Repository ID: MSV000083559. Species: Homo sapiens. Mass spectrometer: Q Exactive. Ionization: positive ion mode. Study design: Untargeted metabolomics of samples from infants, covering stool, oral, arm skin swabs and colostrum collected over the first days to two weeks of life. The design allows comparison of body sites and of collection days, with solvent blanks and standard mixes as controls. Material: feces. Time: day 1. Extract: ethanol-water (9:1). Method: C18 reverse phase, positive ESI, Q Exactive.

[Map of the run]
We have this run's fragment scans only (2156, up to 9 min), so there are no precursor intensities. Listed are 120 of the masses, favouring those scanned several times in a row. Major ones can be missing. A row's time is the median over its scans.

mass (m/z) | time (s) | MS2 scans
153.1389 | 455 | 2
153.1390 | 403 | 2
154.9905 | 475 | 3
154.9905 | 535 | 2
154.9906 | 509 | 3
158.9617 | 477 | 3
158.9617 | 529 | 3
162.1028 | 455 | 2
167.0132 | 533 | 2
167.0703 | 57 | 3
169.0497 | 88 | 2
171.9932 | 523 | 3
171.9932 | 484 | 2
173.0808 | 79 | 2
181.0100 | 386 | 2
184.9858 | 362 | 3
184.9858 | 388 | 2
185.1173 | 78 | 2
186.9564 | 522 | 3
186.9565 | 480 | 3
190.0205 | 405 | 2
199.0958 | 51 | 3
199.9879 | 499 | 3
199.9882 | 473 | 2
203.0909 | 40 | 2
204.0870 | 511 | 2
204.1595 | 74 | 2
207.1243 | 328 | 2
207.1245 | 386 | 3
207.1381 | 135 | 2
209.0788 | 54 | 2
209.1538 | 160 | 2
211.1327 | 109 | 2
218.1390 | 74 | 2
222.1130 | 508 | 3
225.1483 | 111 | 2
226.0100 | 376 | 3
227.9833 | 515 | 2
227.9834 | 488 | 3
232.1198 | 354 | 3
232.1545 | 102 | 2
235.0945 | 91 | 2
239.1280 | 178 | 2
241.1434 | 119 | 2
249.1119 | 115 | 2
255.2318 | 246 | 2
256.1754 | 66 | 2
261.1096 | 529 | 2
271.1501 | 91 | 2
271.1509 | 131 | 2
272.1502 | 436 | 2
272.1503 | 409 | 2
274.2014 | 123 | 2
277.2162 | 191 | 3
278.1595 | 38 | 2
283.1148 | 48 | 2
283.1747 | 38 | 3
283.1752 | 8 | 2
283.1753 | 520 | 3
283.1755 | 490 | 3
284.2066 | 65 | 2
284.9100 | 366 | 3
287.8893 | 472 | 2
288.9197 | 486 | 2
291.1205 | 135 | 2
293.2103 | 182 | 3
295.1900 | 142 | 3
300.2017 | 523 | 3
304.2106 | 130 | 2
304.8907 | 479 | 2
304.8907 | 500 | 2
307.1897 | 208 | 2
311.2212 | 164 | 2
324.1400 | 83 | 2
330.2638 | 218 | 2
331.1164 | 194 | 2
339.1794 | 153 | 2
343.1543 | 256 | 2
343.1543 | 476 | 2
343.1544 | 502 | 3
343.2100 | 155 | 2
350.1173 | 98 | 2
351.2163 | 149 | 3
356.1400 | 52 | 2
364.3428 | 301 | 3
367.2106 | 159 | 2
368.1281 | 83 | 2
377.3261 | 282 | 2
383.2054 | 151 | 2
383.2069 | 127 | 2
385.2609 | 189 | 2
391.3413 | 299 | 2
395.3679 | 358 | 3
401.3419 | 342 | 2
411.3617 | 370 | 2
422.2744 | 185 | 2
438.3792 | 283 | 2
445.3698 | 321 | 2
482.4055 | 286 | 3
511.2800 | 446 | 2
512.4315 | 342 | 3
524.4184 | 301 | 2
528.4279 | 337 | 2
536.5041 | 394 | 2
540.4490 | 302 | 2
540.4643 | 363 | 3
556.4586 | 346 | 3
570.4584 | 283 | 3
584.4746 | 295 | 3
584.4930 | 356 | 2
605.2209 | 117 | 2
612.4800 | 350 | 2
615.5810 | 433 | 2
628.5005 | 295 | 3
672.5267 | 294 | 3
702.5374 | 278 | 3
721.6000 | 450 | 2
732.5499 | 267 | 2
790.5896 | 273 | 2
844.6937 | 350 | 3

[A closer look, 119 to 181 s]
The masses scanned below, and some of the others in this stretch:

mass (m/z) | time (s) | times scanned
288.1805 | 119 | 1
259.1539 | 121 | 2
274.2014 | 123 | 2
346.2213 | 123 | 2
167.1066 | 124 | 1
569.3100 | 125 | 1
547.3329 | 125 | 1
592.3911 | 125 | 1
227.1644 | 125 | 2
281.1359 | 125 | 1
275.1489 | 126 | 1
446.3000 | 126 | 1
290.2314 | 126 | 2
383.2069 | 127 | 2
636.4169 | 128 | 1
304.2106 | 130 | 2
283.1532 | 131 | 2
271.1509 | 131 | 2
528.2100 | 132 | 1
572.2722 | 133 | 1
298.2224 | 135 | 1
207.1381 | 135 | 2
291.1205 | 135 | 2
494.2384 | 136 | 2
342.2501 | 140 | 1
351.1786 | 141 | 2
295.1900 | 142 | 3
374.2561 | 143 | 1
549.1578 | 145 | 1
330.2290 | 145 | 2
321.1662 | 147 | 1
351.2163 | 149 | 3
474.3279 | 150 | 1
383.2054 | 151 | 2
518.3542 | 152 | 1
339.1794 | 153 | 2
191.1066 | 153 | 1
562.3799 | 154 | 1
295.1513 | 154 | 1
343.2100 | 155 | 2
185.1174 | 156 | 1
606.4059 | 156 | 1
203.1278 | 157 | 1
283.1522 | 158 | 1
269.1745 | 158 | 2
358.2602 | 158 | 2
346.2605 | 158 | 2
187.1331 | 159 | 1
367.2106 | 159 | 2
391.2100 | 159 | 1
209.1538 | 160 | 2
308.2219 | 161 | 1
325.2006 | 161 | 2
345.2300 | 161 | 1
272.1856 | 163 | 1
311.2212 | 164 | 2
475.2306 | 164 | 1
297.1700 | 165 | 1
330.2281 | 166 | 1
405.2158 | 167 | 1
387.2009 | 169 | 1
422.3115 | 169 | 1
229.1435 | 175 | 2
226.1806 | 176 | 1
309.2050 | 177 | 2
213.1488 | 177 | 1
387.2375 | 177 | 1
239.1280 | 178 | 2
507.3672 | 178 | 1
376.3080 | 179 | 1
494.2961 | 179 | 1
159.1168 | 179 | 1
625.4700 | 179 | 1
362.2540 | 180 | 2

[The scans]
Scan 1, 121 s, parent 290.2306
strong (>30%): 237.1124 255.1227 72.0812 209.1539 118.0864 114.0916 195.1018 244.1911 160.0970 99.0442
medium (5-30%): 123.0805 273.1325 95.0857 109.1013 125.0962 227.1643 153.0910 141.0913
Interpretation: By mass alone: 72.0812 C4H10N+. No confident formula. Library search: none.

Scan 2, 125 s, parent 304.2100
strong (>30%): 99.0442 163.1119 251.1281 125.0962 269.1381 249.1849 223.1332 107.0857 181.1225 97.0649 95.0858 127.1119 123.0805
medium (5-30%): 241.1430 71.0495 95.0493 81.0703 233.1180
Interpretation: Best ion formula, uncertain: C15H30NO5+. A better scan would help confirm this. Confidence 0.68.
Peaks: 71.0495: C4H7O+; 81.0703: C6H9+; 95.0493: C6H7O+; 95.0858: C7H11+; 97.0649: C6H9O+; 99.0442: C5H7O2+; 107.0857: C8H11+; 123.0805: C8H11O+; 125.0962: C8H13O+; 127.1119: C8H15O+; 163.1119: C11H15O+; 223.1332: C13H19O3+; 241.1430: C13H21O4+

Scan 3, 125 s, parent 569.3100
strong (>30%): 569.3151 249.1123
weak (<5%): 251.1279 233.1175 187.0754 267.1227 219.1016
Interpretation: Tentative formulas, best first: C33H45O8+, score 0.54; C26H50O11P+, score 0.25; C31H46NaO8+, score 0.09. Top candidate: [M+H]+ of C33H44O8. Under C33H45O8+: assigned ions: 251.1279 C14H19O4+, 249.1123 C14H17O4+, 233.1175 C14H17O3+. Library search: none.

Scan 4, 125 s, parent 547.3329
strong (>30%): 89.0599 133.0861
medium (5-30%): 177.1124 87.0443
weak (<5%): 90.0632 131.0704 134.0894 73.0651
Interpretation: [M+H]+ of C24H50O13, probably dodecaethylene glycol, OCCOCCOCCOCCOCCOCCOCCOCCOCCOCCOCCOCCO. Confidence 0.84. Likely class: Organooxygen compounds.
Ranked candidates for C24H50O13 [M+H]+: 0.84 dodecaethylene glycol, OCCOCCOCCOCCOCCOCCOCCOCCOCCOCCOCCOCCO; 0.16 not listed
Peaks: 87.0443: C4H7O2+; 89.0599: C4H9O2+ (*CCOCCO); 133.0861: C6H13O3+ (*CCOCCOCCO); 177.1124: C8H17O4+ (*CCOCCOCCOCCO)

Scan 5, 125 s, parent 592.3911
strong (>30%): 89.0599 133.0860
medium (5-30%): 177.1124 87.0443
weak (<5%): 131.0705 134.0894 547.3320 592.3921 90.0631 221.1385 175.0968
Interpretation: Likely formula C26H54O13 ([M+NH4]+, ion C26H58NO13+). Confidence 0.77. Likely class: Organooxygen compounds.
Ranked candidates for C26H54O13 [M+NH4]+: 0.43 CCOCCOCCOCCOCCOCCOCCOCCOCCOCCOCCOCCOCCO; 0.05 OCCOCCOCCOCCOCCOCCCCOCCOCCOCCOCCOCCOCCO; 0.52 not listed
Peaks: 87.0443: C4H7O2+; 89.0599: C4H9O2+; 131.0705: C6H11O3+; 133.0860: C6H13O3+; 177.1124: C8H17O4+; 592.3921: precursor

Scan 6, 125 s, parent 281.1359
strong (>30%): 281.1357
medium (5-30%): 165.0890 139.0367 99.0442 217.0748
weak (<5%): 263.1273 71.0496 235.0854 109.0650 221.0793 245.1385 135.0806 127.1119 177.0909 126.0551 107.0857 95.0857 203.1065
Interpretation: Likely formula C13H22O5 ([M+Na]+, ion C13H22NaO5+). Confidence 0.80.
Peaks: 71.0496: C4H7O+; 95.0857: C7H11+; 99.0442: C5H7O2+; 107.0857: C8H11+; 109.0650: C7H9O+; 127.1119: C8H15O+; 135.0806: C9H11O+; 139.0367: C5H8NaO3+; 165.0890: C8H14NaO2+; 177.0909: C11H13O2+; 203.1065: C13H15O2+; 221.0793: C10H14NaO4+ (loss of C3H8O); 245.1385: C12H21O5+ (loss of CHNa); 263.1273: C13H20NaO4+ (loss of H2O); 281.1357: precursor

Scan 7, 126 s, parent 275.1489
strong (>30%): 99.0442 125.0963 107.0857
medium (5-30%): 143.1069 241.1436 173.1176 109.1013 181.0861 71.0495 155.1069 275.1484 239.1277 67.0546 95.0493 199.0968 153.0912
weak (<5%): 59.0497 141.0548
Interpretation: Likely formula C13H22O6 ([M+H]+, ion C13H23O6+). Confidence 0.76.
Peaks: 59.0497: C3H7O+; 67.0546: C5H7+; 71.0495: C4H7O+; 95.0493: C6H7O+; 99.0442: C5H7O2+; 107.0857: C8H11+; 109.1013: C8H13+; 125.0963: C8H13O+; 141.0548: C7H9O3+; 143.1069: C8H15O2+; 153.0912: C9H13O2+; 155.1069: C9H15O2+; 173.1176: C9H17O3+; 181.0861: C10H13O3+; 199.0968: C10H15O4+ (loss of C3H8O2); 239.1277: C13H19O4+ (loss of 2 H2O); 275.1484: precursor

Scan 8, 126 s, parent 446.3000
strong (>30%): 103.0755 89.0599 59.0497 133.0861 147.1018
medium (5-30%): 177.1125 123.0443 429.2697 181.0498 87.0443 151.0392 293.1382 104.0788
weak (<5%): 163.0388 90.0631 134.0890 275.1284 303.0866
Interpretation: [M+NH4]+ of C19H40O10, probably nonaethylene glycol monomethyl ether, COCCOCCOCCOCCOCCOCCOCCOCCOCCO. Confidence 0.74. Likely class: Organooxygen compounds.
Ranked candidates for C19H40O10 [M+NH4]+: 0.74 nonaethylene glycol monomethyl ether, COCCOCCOCCOCCOCCOCCOCCOCCOCCO; 0.26 not listed
Peaks: 59.0497: C3H7O+; 87.0443: C4H7O2+; 89.0599: C4H9O2+; 103.0755: C5H11O2+ (*CCOCCOC); 123.0443: C7H7O2+; 133.0861: C6H13O3+; 147.1018: C7H15O3+ (*CCOCCOCCOC); 151.0392: C8H7O3+; 163.0388: C9H7O3+; 177.1125: C8H17O4+; 181.0498: C9H9O4+; 429.2697: C19H41O10+ (loss of NH3)

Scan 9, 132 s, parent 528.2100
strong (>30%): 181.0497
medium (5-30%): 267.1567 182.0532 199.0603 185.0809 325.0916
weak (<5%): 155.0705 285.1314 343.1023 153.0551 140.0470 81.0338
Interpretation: Likely formula C24H30O12 ([M+NH4]+, ion C24H34NO12+). Confidence 0.96.
Peaks: 155.0705: C8H11O3+; 181.0497: C9H9O4+; 185.0809: C9H13O4+; 199.0603: C9H11O5+; 325.0916: C15H17O8+

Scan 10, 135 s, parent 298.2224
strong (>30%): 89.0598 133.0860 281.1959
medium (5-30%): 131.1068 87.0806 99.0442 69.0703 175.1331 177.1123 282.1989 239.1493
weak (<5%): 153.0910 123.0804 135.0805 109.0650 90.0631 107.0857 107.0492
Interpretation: Likely formula C13H28O6 ([M+NH4]+, ion C13H32NO6+). Confidence 1.00.
Peaks: 69.0703: C5H9+; 87.0806: C5H11O+; 89.0598: C4H9O2+; 99.0442: C5H7O2+; 107.0492: C7H7O+; 107.0857: C8H11+; 109.0650: C7H9O+; 123.0804: C8H11O+; 131.1068: C7H15O2+; 133.0860: C6H13O3+; 135.0805: C9H11O+; 153.0910: C9H13O2+; 239.1493: C10H23O6+ (loss of C3H9N); 281.1959: C13H29O6+ (loss of NH3)

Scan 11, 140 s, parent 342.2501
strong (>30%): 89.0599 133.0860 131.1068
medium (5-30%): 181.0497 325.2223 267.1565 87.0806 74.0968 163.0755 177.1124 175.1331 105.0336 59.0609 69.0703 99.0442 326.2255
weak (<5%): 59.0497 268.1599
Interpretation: Composition C15H36NO7+; not identified further. Confidence 0.99. Likely class: Organooxygen compounds.
Peaks: 59.0497: C3H7O+; 69.0703: C5H9+; 87.0806: C5H11O+; 89.0599: C4H9O2+; 99.0442: C5H7O2+; 105.0336: C7H5O+; 131.1068: C7H15O2+; 133.0860: C6H13O3+; 163.0755: C10H11O2+; 175.1331: C9H19O3+; 177.1124: C8H17O4+; 325.2223: C15H33O7+ (loss of NH3)

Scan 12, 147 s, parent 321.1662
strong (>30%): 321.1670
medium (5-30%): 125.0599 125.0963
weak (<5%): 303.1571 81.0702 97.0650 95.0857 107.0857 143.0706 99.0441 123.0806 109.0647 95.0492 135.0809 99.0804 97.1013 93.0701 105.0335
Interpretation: The ion is best explained as C13H25N2O7+.
Peaks: 81.0702: C6H9+; 93.0701: C7H9+; 95.0492: C6H7O+; 95.0857: C7H11+; 97.0650: C6H9O+; 97.1013: C7H13+; 99.0441: C5H7O2+; 99.0804: C6H11O+; 105.0335: C7H5O+; 107.0857: C8H11+; 109.0647: C7H9O+; 123.0806: C8H11O+; 125.0599: C7H9O2+; 125.0963: C8H13O+; 135.0809: C9H11O+; 143.0706: C7H11O3+; 303.1571: C13H23N2O6+ (loss of H2O); 321.1670: precursor

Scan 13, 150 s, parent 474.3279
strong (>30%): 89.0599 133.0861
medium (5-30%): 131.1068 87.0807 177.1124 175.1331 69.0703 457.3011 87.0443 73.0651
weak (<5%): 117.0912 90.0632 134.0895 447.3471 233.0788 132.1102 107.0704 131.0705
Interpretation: Level 3: related to the [M+NH4]+ ion of undecaethylene glycol, OCCOCCOCCOCCOCCOCCOCCOCCOCCOCCOCCO, with -CH2O2 (-46.0055 Da). That gives C21H44O10 ([M+NH4]+). The link is tentative.
Peaks: 73.0651: C4H9O+; 87.0443: C4H7O2+; 87.0807: C5H11O+; 89.0599: C4H9O2+; 131.0705: C6H11O3+; 131.1068: C7H15O2+; 133.0861: C6H13O3+; 175.1331: C9H19O3+; 177.1124: C8H17O4+; 457.3011: C21H45O10+ (loss of NH3)

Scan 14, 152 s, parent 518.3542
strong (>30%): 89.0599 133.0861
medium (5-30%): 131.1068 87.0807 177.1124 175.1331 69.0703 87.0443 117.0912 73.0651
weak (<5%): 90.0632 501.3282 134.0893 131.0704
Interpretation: Likely formula C23H48O11 ([M+NH4]+, ion C23H52NO11+). Confidence 0.99. Likely class: Organooxygen compounds.
Ranked candidates for C23H48O11 [M+NH4]+: 0.22 CCCOCCOCCOCCOCCOCCOCCOCCOCCOCCOCCO; 0.18 CC(C)OCCOCCOCCOCCOCCOCCOCCOCCOCCOCCO; 0.60 not listed
Peaks: 69.0703: C5H9+; 73.0651: C4H9O+; 87.0443: C4H7O2+; 87.0807: C5H11O+; 89.0599: C4H9O2+; 117.0912: C6H13O2+; 131.1068: C7H15O2+; 133.0861: C6H13O3+; 175.1331: C9H19O3+; 177.1124: C8H17O4+

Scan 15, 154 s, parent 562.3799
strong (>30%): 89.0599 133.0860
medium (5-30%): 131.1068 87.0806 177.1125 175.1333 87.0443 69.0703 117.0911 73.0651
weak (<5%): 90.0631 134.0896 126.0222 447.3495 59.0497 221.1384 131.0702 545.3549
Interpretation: Likely formula C25H52O12 ([M+NH4]+, ion C25H56NO12+). Confidence 0.98. Likely class: Organooxygen compounds.
Ranked candidates for C25H52O12 [M+NH4]+: 0.43 CCCOCCOCCOCCOCCOCCOCCOCCOCCOCCOCCOCCO; 0.24 CC(C)OCCOCCOCCOCCOCCOCCOCCOCCOCCOCCOCCO; 0.33 not listed
Peaks: 69.0703: C5H9+; 73.0651: C4H9O+; 87.0443: C4H7O2+; 87.0806: C5H11O+; 89.0599: C4H9O2+; 117.0911: C6H13O2+; 131.1068: C7H15O2+; 133.0860: C6H13O3+; 175.1333: C9H19O3+; 177.1125: C8H17O4+

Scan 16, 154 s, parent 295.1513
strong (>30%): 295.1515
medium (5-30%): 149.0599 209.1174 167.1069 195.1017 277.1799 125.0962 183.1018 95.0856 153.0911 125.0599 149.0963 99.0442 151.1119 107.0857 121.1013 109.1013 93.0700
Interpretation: Composition C14H24NaO5+; not identified further. This ion alone may not settle the call. Confidence 0.96.
Peaks: 93.0700: C7H9+; 95.0856: C7H11+; 99.0442: C5H7O2+; 107.0857: C8H11+; 109.1013: C8H13+; 121.1013: C9H13+; 125.0599: C7H9O2+; 125.0962: C8H13O+; 149.0599: C9H9O2+; 149.0963: C10H13O+; 151.1119: C10H15O+; 153.0911: C9H13O2+; 167.1069: C10H15O2+; 183.1018: C10H15O3+; 195.1017: C11H15O3+; 209.1174: C12H17O3+; 295.1515: precursor

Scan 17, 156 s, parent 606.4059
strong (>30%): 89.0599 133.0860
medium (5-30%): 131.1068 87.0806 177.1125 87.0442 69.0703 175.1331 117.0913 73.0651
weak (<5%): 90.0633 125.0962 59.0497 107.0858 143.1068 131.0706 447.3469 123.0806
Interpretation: Likely formula C27H56O13 ([M+NH4]+, ion C27H60NO13+). Confidence 0.98.
Ranked candidates for C27H56O13 [M+NH4]+: 0.28 CCCOCCOCCOCCOCCOCCOCCOCCOCCOCCOCCOCCOCCO; 0.24 CC(C)OCCOCCOCCOCCOCCOCCOCCOCCOCCOCCOCCOCCO; 0.48 not listed
Peaks: 69.0703: C5H9+; 73.0651: C4H9O+; 87.0442: C4H7O2+; 87.0806: C5H11O+; 89.0599: C4H9O2+; 117.0913: C6H13O2+; 131.1068: C7H15O2+; 133.0860: C6H13O3+; 175.1331: C9H19O3+; 177.1125: C8H17O4+

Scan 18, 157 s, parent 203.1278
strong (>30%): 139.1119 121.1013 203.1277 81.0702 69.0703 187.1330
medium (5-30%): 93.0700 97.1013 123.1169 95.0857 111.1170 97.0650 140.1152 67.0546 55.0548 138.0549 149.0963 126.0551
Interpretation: Likely formula C10H18O4 ([M+H]+, ion C10H19O4+). Confidence 0.96. Likely class: Fatty Acyls.
Ranked candidates for C10H18O4 [M+H]+: 0.50 Sebacic acid, O=C(O)CCCCCCCCC(=O)O; 0.50 not listed
Peaks: 55.0548: C4H7+; 67.0546: C5H7+; 69.0703: C5H9+; 81.0702: C6H9+; 93.0700: C7H9+; 95.0857: C7H11+; 97.0650: C6H9O+; 97.1013: C7H13+; 111.1170: C8H15+ (loss of C2H4O4); 121.1013: C9H13+; 123.1169: C9H15+ (loss of CH4O4); 139.1119: C9H15O+ (loss of CH2O2 + H2O); 149.0963: C10H13O+ (loss of 3 H2O); 203.1277: precursor

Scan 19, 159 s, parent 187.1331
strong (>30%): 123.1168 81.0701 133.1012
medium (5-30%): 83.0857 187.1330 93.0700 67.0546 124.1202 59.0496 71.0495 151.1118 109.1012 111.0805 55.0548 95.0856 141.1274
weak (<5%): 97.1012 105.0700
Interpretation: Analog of 3-hydroxy-8-undecenoic acid (CCC=CCCCCC(O)CC(=O)O); mass difference -14.0157, -CH2. Likely C10H18O3, observed as [M+H]+. The scaffold is a hypothesis.
Peaks: 55.0548: C4H7+; 59.0496: C3H7O+; 67.0546: C5H7+; 71.0495: C4H7O+; 81.0701: C6H9+; 83.0857: C6H11+; 93.0700: C7H9+; 95.0856: C7H11+ (loss of C3H8O3); 97.1012: C7H13+ (loss of C3H6O3); 105.0700: C8H9+; 109.1012: C8H13+ (loss of C2H6O3); 123.1168: C9H15+ (loss of CH2O2 + H2O); 133.1012: C10H13+ (loss of 3 H2O); 141.1274: C9H17O+ (loss of CH2O2); 151.1118: C10H15O+ (loss of 2 H2O); 187.1330: precursor

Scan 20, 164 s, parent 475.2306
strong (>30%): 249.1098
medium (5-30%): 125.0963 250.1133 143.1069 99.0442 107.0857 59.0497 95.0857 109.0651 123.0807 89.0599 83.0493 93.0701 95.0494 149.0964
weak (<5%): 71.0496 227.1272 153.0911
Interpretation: Composition C24H36NaO8+; not identified further. Confidence 0.95.
Peaks: 59.0497: C3H7O+; 71.0496: C4H7O+; 83.0493: C5H7O+; 89.0599: C4H9O2+; 93.0701: C7H9+; 95.0494: C6H7O+; 95.0857: C7H11+; 99.0442: C5H7O2+; 107.0857: C8H11+; 109.0651: C7H9O+; 123.0807: C8H11O+; 125.0963: C8H13O+; 143.1069: C8H15O2+; 149.0964: C10H13O+; 153.0911: C9H13O2+; 227.1272: C12H19O4+; 249.1098: C12H18NaO4+

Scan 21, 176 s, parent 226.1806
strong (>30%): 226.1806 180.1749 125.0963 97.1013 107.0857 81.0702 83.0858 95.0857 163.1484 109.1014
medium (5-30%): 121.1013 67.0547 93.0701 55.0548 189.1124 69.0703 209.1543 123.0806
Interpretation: Composition C13H24NO2+; not identified further. Confidence 0.96.
Peaks: 55.0548: C4H7+; 67.0547: C5H7+; 69.0703: C5H9+; 81.0702: C6H9+; 83.0858: C6H11+; 93.0701: C7H9+; 95.0857: C7H11+; 97.1013: C7H13+; 107.0857: C8H11+; 109.1014: C8H13+; 121.1013: C9H13+; 123.0806: C8H11O+; 125.0963: C8H13O+; 163.1484: C12H19+ (loss of CH5NO2); 180.1749: C12H22N+ (loss of CH2O2); 209.1543: C13H21O2+ (loss of NH3); 226.1806: precursor

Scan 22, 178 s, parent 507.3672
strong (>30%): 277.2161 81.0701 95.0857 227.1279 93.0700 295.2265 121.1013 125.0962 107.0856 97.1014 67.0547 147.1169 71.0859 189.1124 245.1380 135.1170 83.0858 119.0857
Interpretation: Likely formula C30H50O6 ([M+H]+, ion C30H51O6+). Confidence 0.71.
Peaks: 67.0547: C5H7+; 71.0859: C5H11+; 81.0701: C6H9+; 83.0858: C6H11+; 93.0700: C7H9+; 95.0857: C7H11+; 97.1014: C7H13+; 107.0856: C8H11+; 119.0857: C9H11+; 121.1013: C9H13+; 125.0962: C8H13O+; 135.1170: C10H15+; 147.1169: C11H15+; 189.1124: C9H17O4+; 227.1279: C12H19O4+; 245.1380: C12H21O5+; 277.2161: C18H29O2+; 295.2265: C18H31O3+

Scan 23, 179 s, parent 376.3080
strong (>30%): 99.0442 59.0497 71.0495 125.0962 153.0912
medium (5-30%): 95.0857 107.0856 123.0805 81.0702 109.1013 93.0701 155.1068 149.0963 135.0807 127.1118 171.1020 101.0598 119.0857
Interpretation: Best ion formula, uncertain: C20H42NO5+. A better scan would help confirm this. Confidence 0.73.
Peaks: 59.0497: C3H7O+; 71.0495: C4H7O+; 81.0702: C6H9+; 93.0701: C7H9+; 95.0857: C7H11+; 99.0442: C5H7O2+; 101.0598: C5H9O2+; 107.0856: C8H11+; 109.1013: C8H13+; 119.0857: C9H11+; 123.0805: C8H11O+; 125.0962: C8H13O+; 127.1118: C8H15O+; 135.0807: C9H11O+; 149.0963: C10H13O+; 153.0912: C9H13O2+; 155.1068: C9H15O2+; 171.1020: C9H15O3+

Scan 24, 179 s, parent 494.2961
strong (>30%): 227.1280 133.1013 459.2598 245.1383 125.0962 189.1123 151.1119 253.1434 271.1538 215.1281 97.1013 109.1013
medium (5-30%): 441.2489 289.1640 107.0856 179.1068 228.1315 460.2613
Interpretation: Best ion formula, uncertain: C23H44NO10+.
Peaks: 97.1013: C7H13+; 107.0856: C8H11+; 109.1013: C8H13+; 125.0962: C8H13O+; 133.1013: C10H13+; 151.1119: C10H15O+; 179.1068: C11H15O2+; 189.1123: C9H17O4+; 215.1281: C11H19O4+; 227.1280: C12H19O4+; 245.1383: C12H21O5+; 253.1434: C14H21O4+; 271.1538: C14H23O5+; 289.1640: C14H25O6+; 441.2489: C23H37O8+ (loss of 2 H2O + NH3); 459.2598: C23H39O9+ (loss of H2O + NH3)

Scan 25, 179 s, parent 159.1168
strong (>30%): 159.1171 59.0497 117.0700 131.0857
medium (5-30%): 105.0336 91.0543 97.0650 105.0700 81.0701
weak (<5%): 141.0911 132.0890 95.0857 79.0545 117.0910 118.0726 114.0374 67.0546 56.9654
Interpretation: Composition C12H15+; not identified further. A better scan would help confirm this. Confidence 0.98.
Peaks: 67.0546: C5H7+ (loss of C7H8); 79.0545: C6H7+ (loss of C6H8); 81.0701: C6H9+ (loss of C6H6); 91.0543: C7H7+ (loss of C5H8); 95.0857: C7H11+ (loss of C5H4); 105.0700: C8H9+ (loss of C4H6); 117.0700: C9H9+ (loss of C3H6); 131.0857: C10H11+ (loss of C2H4); 159.1171: precursor

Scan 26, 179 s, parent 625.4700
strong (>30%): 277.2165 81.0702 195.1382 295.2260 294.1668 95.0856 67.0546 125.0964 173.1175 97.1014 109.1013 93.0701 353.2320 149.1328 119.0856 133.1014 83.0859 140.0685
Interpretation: Composition C36H65O8+; not identified further. Confidence 0.96.
Peaks: 67.0546: C5H7+; 81.0702: C6H9+; 83.0859: C6H11+; 93.0701: C7H9+; 95.0856: C7H11+; 97.1014: C7H13+; 109.1013: C8H13+; 119.0856: C9H11+; 125.0964: C8H13O+; 133.1014: C10H13+; 149.1328: C11H17+; 173.1175: C9H17O3+; 195.1382: C12H19O2+; 277.2165: C18H29O2+; 295.2260: C18H31O3+; 353.2320: C20H33O5+

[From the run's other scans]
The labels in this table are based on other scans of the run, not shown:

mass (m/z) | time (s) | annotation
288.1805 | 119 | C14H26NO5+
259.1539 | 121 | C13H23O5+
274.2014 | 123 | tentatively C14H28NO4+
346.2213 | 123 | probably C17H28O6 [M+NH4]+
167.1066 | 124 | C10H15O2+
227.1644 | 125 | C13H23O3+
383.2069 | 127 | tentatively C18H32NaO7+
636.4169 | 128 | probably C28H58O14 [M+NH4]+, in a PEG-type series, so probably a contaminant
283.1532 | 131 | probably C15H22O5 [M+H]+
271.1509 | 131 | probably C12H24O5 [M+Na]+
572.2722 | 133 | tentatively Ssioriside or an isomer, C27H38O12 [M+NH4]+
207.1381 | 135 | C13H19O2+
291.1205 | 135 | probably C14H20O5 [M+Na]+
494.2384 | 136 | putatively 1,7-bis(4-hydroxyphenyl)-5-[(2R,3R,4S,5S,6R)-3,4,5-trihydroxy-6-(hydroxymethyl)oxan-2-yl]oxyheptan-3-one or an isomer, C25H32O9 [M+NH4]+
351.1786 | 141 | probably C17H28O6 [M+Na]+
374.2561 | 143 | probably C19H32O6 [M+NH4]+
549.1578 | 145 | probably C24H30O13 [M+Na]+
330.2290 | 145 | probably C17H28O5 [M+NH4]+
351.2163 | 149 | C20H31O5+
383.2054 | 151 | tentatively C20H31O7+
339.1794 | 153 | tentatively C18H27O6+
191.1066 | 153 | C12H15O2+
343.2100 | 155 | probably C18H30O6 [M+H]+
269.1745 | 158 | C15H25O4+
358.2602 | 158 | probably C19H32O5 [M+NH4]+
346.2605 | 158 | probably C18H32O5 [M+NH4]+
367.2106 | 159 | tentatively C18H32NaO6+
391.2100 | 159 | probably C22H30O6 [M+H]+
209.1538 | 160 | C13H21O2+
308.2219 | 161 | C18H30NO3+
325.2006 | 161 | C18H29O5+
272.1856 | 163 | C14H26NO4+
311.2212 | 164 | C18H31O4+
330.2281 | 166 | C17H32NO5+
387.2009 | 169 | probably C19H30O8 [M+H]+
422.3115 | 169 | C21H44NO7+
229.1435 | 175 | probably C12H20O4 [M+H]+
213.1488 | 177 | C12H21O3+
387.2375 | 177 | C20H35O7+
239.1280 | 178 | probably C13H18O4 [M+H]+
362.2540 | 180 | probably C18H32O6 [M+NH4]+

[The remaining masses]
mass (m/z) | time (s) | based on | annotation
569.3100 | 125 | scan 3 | unknown
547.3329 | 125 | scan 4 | likely dodecaethylene glycol, C24H50O13 [M+H]+, usually a lab contaminant
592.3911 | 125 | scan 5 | probably C26H54O13 [M+NH4]+, in a PEG-type series, so probably a contaminant
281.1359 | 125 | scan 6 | probably C13H22O5 [M+Na]+
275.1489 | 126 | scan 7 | probably C13H22O6 [M+H]+
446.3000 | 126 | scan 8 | likely nonaethylene glycol monomethyl ether, C19H40O10 [M+NH4]+, usually a lab contaminant
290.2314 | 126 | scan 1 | unknown
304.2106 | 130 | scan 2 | tentatively C15H30NO5+
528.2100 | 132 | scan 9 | probably C24H30O12 [M+NH4]+
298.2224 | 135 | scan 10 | probably C13H28O6 [M+NH4]+, in a PEG-type series, so probably a contaminant
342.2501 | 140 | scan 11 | C15H36NO7+, in a PEG-type series, so probably a contaminant
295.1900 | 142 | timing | probably [M+H-H2O]+ of the molecule that gives 330.2290 (C17H28O5)
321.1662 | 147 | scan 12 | C13H25N2O7+
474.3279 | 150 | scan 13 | probably C21H44O10 [M+NH4]+, in a PEG-type series, so probably a contaminant
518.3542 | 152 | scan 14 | probably C23H48O11 [M+NH4]+, in a PEG-type series, so probably a contaminant
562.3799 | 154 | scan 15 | probably C25H52O12 [M+NH4]+, in a PEG-type series, so probably a contaminant
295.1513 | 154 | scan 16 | probably C14H24NaO5+
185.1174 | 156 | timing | probably [M+H-H2O]+ of the molecule that gives 203.1278 (C10H18O4)
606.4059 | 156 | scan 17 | probably C27H56O13 [M+NH4]+, in a PEG-type series, so probably a contaminant
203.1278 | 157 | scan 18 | probably C10H18O4 [M+H]+
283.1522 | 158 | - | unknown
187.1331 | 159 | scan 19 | probably C10H18O3 [M+H]+
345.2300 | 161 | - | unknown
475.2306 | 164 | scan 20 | C24H36NaO8+
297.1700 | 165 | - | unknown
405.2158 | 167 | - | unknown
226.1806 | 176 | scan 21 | C13H24NO2+
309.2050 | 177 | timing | probably [M+H-2H2O]+ of the molecule that gives 362.2540 (C18H32O6)
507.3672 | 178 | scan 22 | probably C30H50O6 [M+H]+
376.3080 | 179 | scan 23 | tentatively C20H42NO5+
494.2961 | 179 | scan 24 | tentatively C23H44NO10+
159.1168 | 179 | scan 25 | probably C12H15+
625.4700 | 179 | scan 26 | C36H65O8+

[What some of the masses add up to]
- At 145 s, 2 masses probably come from one molecule, C17H28O5: 330.2290 [M+NH4]+ and 295.1900 [M+H-H2O]+.
- At 157 s, 2 masses probably come from one molecule, C10H18O4: 203.1278 [M+H]+ and 185.1174 [M+H-H2O]+.
- At 180 s, 2 masses probably come from one molecule, C18H32O6: 362.2540 [M+NH4]+ and 309.2050 [M+H-2H2O]+.